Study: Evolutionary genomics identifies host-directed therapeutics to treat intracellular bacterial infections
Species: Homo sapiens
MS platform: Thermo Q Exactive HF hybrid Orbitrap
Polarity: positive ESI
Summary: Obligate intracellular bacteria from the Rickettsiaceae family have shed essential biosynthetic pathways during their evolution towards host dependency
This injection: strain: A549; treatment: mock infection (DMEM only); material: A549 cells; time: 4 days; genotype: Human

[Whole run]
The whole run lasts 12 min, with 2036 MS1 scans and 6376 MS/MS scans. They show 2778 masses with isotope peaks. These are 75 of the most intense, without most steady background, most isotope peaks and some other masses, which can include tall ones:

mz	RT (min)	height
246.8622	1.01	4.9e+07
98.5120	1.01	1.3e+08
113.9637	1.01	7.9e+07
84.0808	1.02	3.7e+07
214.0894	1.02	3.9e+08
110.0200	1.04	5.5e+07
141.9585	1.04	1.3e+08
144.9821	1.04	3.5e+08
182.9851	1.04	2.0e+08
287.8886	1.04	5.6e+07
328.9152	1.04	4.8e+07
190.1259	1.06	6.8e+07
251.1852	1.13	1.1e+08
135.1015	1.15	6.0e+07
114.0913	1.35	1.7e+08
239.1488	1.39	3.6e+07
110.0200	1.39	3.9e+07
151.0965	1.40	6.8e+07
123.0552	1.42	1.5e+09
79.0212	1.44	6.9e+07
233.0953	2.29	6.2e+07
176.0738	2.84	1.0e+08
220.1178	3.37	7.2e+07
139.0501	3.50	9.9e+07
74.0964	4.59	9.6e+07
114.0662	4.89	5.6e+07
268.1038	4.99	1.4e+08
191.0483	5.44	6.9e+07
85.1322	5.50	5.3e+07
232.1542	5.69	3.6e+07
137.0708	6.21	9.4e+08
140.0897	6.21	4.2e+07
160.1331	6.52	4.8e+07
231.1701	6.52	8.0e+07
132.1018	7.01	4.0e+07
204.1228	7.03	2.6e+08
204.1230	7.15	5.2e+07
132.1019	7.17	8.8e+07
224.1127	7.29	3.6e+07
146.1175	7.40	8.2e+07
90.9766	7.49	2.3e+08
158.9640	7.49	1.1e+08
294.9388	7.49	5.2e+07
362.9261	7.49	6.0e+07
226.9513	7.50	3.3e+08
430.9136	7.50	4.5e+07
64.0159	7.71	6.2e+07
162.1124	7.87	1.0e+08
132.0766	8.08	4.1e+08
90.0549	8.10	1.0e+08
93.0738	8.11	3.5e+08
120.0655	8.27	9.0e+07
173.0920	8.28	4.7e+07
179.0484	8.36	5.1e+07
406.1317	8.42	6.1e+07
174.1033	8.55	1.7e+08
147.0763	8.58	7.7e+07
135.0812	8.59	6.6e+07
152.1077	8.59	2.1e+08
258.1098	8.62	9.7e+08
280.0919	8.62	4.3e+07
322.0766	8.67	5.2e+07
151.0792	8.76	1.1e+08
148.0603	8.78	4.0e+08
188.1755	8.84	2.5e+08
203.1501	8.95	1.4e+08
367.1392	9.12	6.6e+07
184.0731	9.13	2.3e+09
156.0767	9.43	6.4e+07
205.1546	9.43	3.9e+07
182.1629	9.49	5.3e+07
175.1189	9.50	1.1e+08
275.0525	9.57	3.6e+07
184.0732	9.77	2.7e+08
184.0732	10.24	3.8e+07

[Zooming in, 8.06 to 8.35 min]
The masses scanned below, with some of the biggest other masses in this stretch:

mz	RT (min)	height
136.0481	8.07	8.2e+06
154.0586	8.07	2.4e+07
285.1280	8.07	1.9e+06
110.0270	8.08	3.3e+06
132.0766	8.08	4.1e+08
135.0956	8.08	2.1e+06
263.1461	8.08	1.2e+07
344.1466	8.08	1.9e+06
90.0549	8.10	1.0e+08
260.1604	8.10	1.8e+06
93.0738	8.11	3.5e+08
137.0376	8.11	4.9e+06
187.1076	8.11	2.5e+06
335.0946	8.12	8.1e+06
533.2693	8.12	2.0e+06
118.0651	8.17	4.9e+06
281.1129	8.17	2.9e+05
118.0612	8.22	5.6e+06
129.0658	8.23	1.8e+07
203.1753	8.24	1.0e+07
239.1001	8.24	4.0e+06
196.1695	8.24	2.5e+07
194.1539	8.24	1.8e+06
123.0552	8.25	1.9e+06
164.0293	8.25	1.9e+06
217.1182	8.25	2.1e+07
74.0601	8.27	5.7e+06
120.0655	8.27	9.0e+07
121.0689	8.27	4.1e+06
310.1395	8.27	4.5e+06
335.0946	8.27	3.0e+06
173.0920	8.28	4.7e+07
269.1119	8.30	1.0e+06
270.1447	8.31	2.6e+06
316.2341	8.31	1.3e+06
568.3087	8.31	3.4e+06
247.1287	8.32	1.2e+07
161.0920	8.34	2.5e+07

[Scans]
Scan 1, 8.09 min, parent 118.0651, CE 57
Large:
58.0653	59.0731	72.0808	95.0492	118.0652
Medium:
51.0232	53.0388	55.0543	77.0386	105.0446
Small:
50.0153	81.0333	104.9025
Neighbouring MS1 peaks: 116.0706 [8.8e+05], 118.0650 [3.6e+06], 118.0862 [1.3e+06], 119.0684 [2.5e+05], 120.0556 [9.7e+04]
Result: The ion is C8H8N+.

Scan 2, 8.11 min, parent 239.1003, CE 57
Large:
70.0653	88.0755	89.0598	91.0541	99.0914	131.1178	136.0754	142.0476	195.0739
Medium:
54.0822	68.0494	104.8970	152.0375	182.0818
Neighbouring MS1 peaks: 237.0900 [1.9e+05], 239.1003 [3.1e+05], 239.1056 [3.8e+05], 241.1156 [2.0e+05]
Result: By mass alone: 136.0754 C8H10NO+, 131.1178 C6H15N2O+, 99.0914 C5H11N2+, 89.0598 C4H9O2+, 88.0755 C4H10NO+, 70.0653 C4H8N+, 68.0494 C4H6N+. Formula candidates: C9H16N2NaO4+ 0.23. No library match. The spectrum may be mixed.

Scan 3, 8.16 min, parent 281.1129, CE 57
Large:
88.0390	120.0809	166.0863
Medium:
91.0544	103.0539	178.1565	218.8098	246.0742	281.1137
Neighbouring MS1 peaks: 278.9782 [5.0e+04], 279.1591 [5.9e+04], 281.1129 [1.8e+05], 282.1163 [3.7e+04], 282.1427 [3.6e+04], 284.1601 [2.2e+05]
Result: Likely Asp-Phe, NC(CC(=O)O)C(=O)NC(Cc1ccccc1)C(=O)O or a close isomer (C13H16N2O5, [M+H]+). Class: Carboxylic acids and derivatives.
Peak formulas, by exact mass:
- 88.0390 C3H6NO2+
- 91.0544 C7H7+
- 103.0539 C8H7+
- 120.0809 C8H10N+
- 166.0863 C9H12NO2+
- 281.1137 precursor

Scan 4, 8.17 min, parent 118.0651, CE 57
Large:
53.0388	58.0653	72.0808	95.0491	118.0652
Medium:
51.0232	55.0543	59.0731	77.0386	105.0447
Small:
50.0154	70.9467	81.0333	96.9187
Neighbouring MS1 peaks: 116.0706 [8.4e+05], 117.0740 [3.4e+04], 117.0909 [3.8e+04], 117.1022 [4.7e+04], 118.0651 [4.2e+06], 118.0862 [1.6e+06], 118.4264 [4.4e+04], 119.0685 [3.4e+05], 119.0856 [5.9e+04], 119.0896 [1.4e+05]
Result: The ion is C8H8N+.

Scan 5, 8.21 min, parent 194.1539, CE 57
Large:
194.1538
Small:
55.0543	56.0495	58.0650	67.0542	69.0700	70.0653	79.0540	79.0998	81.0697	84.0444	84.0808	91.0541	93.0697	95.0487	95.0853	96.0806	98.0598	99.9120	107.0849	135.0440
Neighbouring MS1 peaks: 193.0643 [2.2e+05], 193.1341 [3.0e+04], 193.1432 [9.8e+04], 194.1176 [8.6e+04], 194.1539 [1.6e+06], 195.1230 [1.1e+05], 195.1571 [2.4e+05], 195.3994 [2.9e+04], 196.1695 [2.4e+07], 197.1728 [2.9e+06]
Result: Ion C12H20NO+, likely [M+H]+ of C12H19NO; structure open.
Candidates for C12H19NO [M+H]+, with the chance of each:
- 1-azatricyclo[7.3.1.05,13]tridecan-2-one, O=C1CCC2CCCC3CCCN1C32, p=0.15
- 4-methyl-9-azatricyclo[7.3.0.03,5]dodecan-8-one, CC1C2CCC(=O)N3CCCC3CC12, p=0.06
- C=CCC1CCCC(=O)N2CCCC12, p=0.05
- none of these, p=0.74
Peak formulas, by exact mass:
- 55.0543 C4H7+
- 56.0495 C3H6N+
- 58.0650 C3H8N+
- 67.0542 C5H7+
- 69.0700 C5H9+
- 70.0653 C4H8N+
- 79.0540 C6H7+
- 81.0697 C6H9+
- 84.0444 C4H6NO+
- 84.0808 C5H10N+
- 91.0541 C7H7+
- 93.0697 C7H9+
- 95.0487 C6H7O+ loss of C6H13N
- 95.0853 C7H11+ loss of C5H9NO
- 96.0806 C6H10N+ loss of C6H10O
- 98.0598 C5H8NO+ loss of C7H12
- 107.0849 C8H11+ loss of C4H9NO
- 194.1538 precursor

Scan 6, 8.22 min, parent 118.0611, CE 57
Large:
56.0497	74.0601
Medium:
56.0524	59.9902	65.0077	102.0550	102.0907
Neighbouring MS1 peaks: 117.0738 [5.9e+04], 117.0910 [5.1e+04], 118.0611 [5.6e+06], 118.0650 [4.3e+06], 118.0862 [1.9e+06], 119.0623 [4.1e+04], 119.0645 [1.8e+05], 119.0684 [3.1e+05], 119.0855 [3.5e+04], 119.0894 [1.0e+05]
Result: Ion C3H8N3O2+, likely [M+H]+ of C3H7N3O2; structure open. The spectrum may be mixed.

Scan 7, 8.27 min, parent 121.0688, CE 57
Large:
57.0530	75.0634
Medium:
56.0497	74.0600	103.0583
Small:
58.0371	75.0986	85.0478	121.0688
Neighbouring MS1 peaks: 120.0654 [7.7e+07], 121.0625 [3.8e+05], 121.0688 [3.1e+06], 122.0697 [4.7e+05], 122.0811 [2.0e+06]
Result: The ion is C4H10NO3+. The selected precursor is its M+1 isotope peak.

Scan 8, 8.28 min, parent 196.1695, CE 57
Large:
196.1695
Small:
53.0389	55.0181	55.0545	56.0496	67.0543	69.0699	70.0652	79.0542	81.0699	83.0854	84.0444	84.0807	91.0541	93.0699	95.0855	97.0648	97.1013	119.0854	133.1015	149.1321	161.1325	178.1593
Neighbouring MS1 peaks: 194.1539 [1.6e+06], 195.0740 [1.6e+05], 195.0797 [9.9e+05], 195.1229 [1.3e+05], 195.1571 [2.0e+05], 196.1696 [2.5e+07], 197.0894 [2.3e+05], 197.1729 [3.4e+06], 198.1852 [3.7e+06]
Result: Ion C12H22NO+, likely [M+H]+ of C12H21NO; structure open.
Candidates for C12H21NO [M+H]+, with the chance of each:
- 5-[(E)-oct-1-enyl]pyrrolidin-2-one, CCCCCCC=CC1CCC(=O)N1, p=0.16
- none of these, p=0.84
Peak formulas, by exact mass:
- 53.0389 C4H5+
- 55.0181 C3H3O+
- 55.0545 C4H7+
- 56.0496 C3H6N+
- 67.0543 C5H7+
- 69.0699 C5H9+
- 70.0652 C4H8N+
- 79.0542 C6H7+
- 81.0699 C6H9+
- 83.0854 C6H11+
- 84.0444 C4H6NO+
- 84.0807 C5H10N+
- 91.0541 C7H7+
- 93.0699 C7H9+
- 95.0855 C7H11+
- 97.0648 C6H9O+ loss of C6H13N
- 97.1013 C7H13+ loss of C5H9NO
- 119.0854 C9H11+
- 133.1015 C10H13+
- 149.1321 C11H17+ loss of CH5NO
- 161.1325 C12H17+ loss of H2O + NH3
- 178.1593 C12H20N+ loss of H2O
- 196.1695 precursor

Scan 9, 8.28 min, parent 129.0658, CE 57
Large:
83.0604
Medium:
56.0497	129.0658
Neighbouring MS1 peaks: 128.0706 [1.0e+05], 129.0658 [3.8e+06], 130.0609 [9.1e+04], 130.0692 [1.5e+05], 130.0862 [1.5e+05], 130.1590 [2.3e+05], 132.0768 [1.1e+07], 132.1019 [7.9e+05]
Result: The ion is C5H9N2O2+. Class: Carboxylic acids and derivatives.
Peak formulas, by exact mass:
- 56.0497 C3H6N+ loss of C2H3NO2
- 83.0604 C4H7N2+ loss of CH2O2
- 129.0658 precursor

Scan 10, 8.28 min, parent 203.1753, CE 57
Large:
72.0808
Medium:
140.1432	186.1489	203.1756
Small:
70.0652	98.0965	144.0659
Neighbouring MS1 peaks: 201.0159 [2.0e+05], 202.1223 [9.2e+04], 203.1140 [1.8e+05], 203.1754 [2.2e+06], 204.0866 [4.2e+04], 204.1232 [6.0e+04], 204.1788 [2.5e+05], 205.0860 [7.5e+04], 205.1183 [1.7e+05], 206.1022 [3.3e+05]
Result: The ion is C10H23N2O2+. Class: Carboxylic acids and derivatives.
Peak formulas, by exact mass:
- 70.0652 C4H8N+
- 72.0808 C4H10N+
- 140.1432 C9H18N+ loss of CH5NO2
- 186.1489 C10H20NO2+ loss of NH3
- 203.1756 precursor

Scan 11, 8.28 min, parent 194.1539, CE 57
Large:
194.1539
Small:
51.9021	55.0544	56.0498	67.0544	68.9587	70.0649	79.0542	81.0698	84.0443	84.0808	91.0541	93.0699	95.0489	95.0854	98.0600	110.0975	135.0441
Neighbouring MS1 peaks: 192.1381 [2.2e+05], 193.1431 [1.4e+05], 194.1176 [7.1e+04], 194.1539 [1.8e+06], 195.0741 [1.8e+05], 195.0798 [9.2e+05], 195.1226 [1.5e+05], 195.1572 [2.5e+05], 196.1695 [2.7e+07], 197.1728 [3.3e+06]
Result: Ion C12H20NO+, likely [M+H]+ of C12H19NO; structure open.
Candidates for C12H19NO [M+H]+, with the chance of each:
- 1-azatricyclo[7.3.1.05,13]tridecan-2-one, O=C1CCC2CCCC3CCCN1C32, p=0.15
- 4-methyl-9-azatricyclo[7.3.0.03,5]dodecan-8-one, CC1C2CCC(=O)N3CCCC3CC12, p=0.06
- C=CCC1CCCC(=O)N2CCCC12, p=0.05
- none of these, p=0.74
Peak formulas, by exact mass:
- 55.0544 C4H7+
- 56.0498 C3H6N+
- 67.0544 C5H7+
- 70.0649 C4H8N+
- 79.0542 C6H7+
- 81.0698 C6H9+
- 84.0443 C4H6NO+
- 84.0808 C5H10N+
- 91.0541 C7H7+
- 93.0699 C7H9+
- 95.0489 C6H7O+ loss of C6H13N
- 95.0854 C7H11+ loss of C5H9NO
- 98.0600 C5H8NO+ loss of C7H12
- 194.1539 precursor

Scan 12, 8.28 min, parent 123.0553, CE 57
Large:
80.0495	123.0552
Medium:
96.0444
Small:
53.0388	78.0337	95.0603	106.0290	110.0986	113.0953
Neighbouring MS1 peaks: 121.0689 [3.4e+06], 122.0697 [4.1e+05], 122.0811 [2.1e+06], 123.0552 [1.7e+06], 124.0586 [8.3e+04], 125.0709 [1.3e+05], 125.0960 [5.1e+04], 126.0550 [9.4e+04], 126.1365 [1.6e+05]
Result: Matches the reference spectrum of Nicotinamide. Formula C6H6N2O, ion [M+H]+, structure NC(=O)c1cccnc1.
Peak formulas, by exact mass:
- 53.0388 C4H5+ loss of C2H2N2O
- 78.0337 C5H4N+ loss of CH3NO
- 80.0495 C5H6N+ loss of HNCO
- 96.0444 C5H6NO+ loss of HCN
- 106.0290 C6H4NO+ loss of NH3
- 123.0552 precursor

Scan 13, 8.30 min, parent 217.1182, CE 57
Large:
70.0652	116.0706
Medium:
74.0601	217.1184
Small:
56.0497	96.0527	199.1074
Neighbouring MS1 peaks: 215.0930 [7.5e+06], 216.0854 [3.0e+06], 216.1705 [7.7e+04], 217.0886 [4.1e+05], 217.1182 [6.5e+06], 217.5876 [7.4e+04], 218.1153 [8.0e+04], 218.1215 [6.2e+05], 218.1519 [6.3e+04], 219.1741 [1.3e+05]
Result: Ion C9H17N2O4+, likely [M+H]+ of C9H16N2O4; structure open. Class: Carboxylic acids and derivatives.
Candidates for C9H16N2O4 [M+H]+, with the chance of each:
- prolylthreonine, CC(O)C(NC(=O)C1CCCN1)C(=O)O, p=0.47
- H-thr-pro-oh, CC(O)C(N)C(=O)N1CCCC1C(=O)O, p=0.04
- none of these, p=0.49
Peak formulas, by exact mass:
- 56.0497 C3H6N+
- 70.0652 C4H8N+
- 74.0601 C3H8NO+
- 116.0706 C5H10NO2+
- 217.1184 precursor

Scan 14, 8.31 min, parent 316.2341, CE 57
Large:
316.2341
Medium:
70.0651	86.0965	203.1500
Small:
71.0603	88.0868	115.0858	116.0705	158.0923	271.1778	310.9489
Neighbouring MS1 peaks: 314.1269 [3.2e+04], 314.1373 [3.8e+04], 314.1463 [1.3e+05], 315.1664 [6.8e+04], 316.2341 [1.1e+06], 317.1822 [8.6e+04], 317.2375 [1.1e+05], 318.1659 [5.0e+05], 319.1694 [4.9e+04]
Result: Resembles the [M+H]+ spectrum of isoleucylarginine (CCC(C)C(N)C(=O)NC(CCCN=C(N)N)C(=O)O, m/z 288.2030); the precursor differs by +C2H4. (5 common, 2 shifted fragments) That gives C14H29N5O3 ([M+H]+). The scaffold is a hypothesis.
Peak formulas, by exact mass:
- 70.0651 C4H8N+
- 86.0965 C5H12N+
- 88.0868 C3H10N3+
- 115.0858 C5H11N2O+
- 116.0705 C5H10NO2+
- 158.0923 C6H12N3O2+
- 203.1500 C8H19N4O2+
- 316.2341 precursor

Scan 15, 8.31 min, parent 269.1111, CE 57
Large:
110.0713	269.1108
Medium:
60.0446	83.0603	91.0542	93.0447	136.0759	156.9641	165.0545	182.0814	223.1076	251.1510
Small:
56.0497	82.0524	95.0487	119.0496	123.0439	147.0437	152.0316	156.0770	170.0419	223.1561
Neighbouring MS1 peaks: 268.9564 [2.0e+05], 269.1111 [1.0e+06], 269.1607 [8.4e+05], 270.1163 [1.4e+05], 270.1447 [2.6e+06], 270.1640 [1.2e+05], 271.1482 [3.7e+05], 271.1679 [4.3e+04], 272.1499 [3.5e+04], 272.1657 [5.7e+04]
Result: The ion is C10H18N2NaO5+. Class: Carboxylic acids and derivatives. This ion alone may not settle the call. The spectrum may be mixed.
Peak formulas, by exact mass:
- 56.0497 C3H6N+
- 60.0446 C2H6NO+
- 83.0603 C4H7N2+
- 91.0542 C7H7+
- 93.0447 C5H5N2+
- 119.0496 C8H7O+
- 123.0439 C7H7O2+
- 136.0759 C8H10NO+
- 152.0316 C5H7NNaO3+
- 165.0545 C9H9O3+
- 170.0419 C5H9NNaO4+ loss of C5H9NO
- 182.0814 C9H12NO3+
- 269.1108 precursor

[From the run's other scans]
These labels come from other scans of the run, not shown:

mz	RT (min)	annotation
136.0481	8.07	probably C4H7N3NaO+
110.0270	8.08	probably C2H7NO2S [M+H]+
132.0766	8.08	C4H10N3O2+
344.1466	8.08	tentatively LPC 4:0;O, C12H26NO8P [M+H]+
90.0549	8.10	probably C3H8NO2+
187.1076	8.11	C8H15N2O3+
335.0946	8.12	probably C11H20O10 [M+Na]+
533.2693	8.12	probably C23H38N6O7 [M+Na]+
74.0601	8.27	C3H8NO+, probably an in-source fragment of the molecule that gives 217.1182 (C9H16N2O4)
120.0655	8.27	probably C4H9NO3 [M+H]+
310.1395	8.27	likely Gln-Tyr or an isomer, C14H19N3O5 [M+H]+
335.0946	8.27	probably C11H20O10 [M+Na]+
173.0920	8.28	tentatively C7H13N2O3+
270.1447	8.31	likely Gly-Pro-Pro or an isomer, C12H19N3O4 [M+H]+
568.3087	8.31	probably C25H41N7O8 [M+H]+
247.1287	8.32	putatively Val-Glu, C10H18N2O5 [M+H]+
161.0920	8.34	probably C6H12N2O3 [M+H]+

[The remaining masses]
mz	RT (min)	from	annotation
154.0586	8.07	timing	probably [M+Na]+ of the molecule that gives 132.0766 (C4H9N3O2)
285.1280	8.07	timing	probably [2M+Na]+ of the molecule that gives 132.0766 (C4H9N3O2)
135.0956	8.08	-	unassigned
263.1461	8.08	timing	probably [2M+H]+ of the molecule that gives 132.0766 (C4H9N3O2)
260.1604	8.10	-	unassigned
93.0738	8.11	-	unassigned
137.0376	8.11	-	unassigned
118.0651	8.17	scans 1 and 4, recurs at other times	probably C8H8N+ (perhaps background, or a peak's tail)
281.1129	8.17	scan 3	likely Asp-Phe or an isomer, C13H16N2O5 [M+H]+
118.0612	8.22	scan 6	probably C3H7N3O2 [M+H]+ (the spectrum may be mixed)
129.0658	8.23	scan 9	C5H9N2O2+
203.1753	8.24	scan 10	C10H23N2O2+
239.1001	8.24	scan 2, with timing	probably [M+Na]+ of the molecule that gives 217.1182 (C9H16N2O4)
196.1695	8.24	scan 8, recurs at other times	probably C12H21NO [M+H]+ (perhaps background, or a peak's tail)
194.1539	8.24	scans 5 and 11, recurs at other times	probably C12H19NO [M+H]+ (perhaps background, or a peak's tail)
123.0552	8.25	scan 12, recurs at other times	putatively Nicotinamide, C6H6N2O [M+H]+ (perhaps background, or a peak's tail)
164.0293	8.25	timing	probably [M+2Na-H]+ of the molecule that gives 120.0655 (C4H9NO3)
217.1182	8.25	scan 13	probably C9H16N2O4 [M+H]+
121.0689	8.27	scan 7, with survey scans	probably an isotope peak of 120.0655
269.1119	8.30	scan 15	probably C10H18N2NaO5+ (the spectrum may be mixed)
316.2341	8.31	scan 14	probably C14H29N5O3 [M+H]+

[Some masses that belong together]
- At 8.08 min, 4 masses probably come from one molecule, C4H9N3O2: 132.0766 [M+H]+, 154.0586 [M+Na]+, 263.1461 [2M+H]+ and 285.1280 [2M+Na]+.
- At 8.25 min, 3 masses probably come from one molecule, C9H16N2O4: 217.1182 [M+H]+, 239.1001 [M+Na]+ and 74.0601 fragment.
- At 8.27 min, 2 masses probably come from one molecule, C4H9NO3: 120.0655 [M+H]+ and 164.0293 [M+2Na-H]+.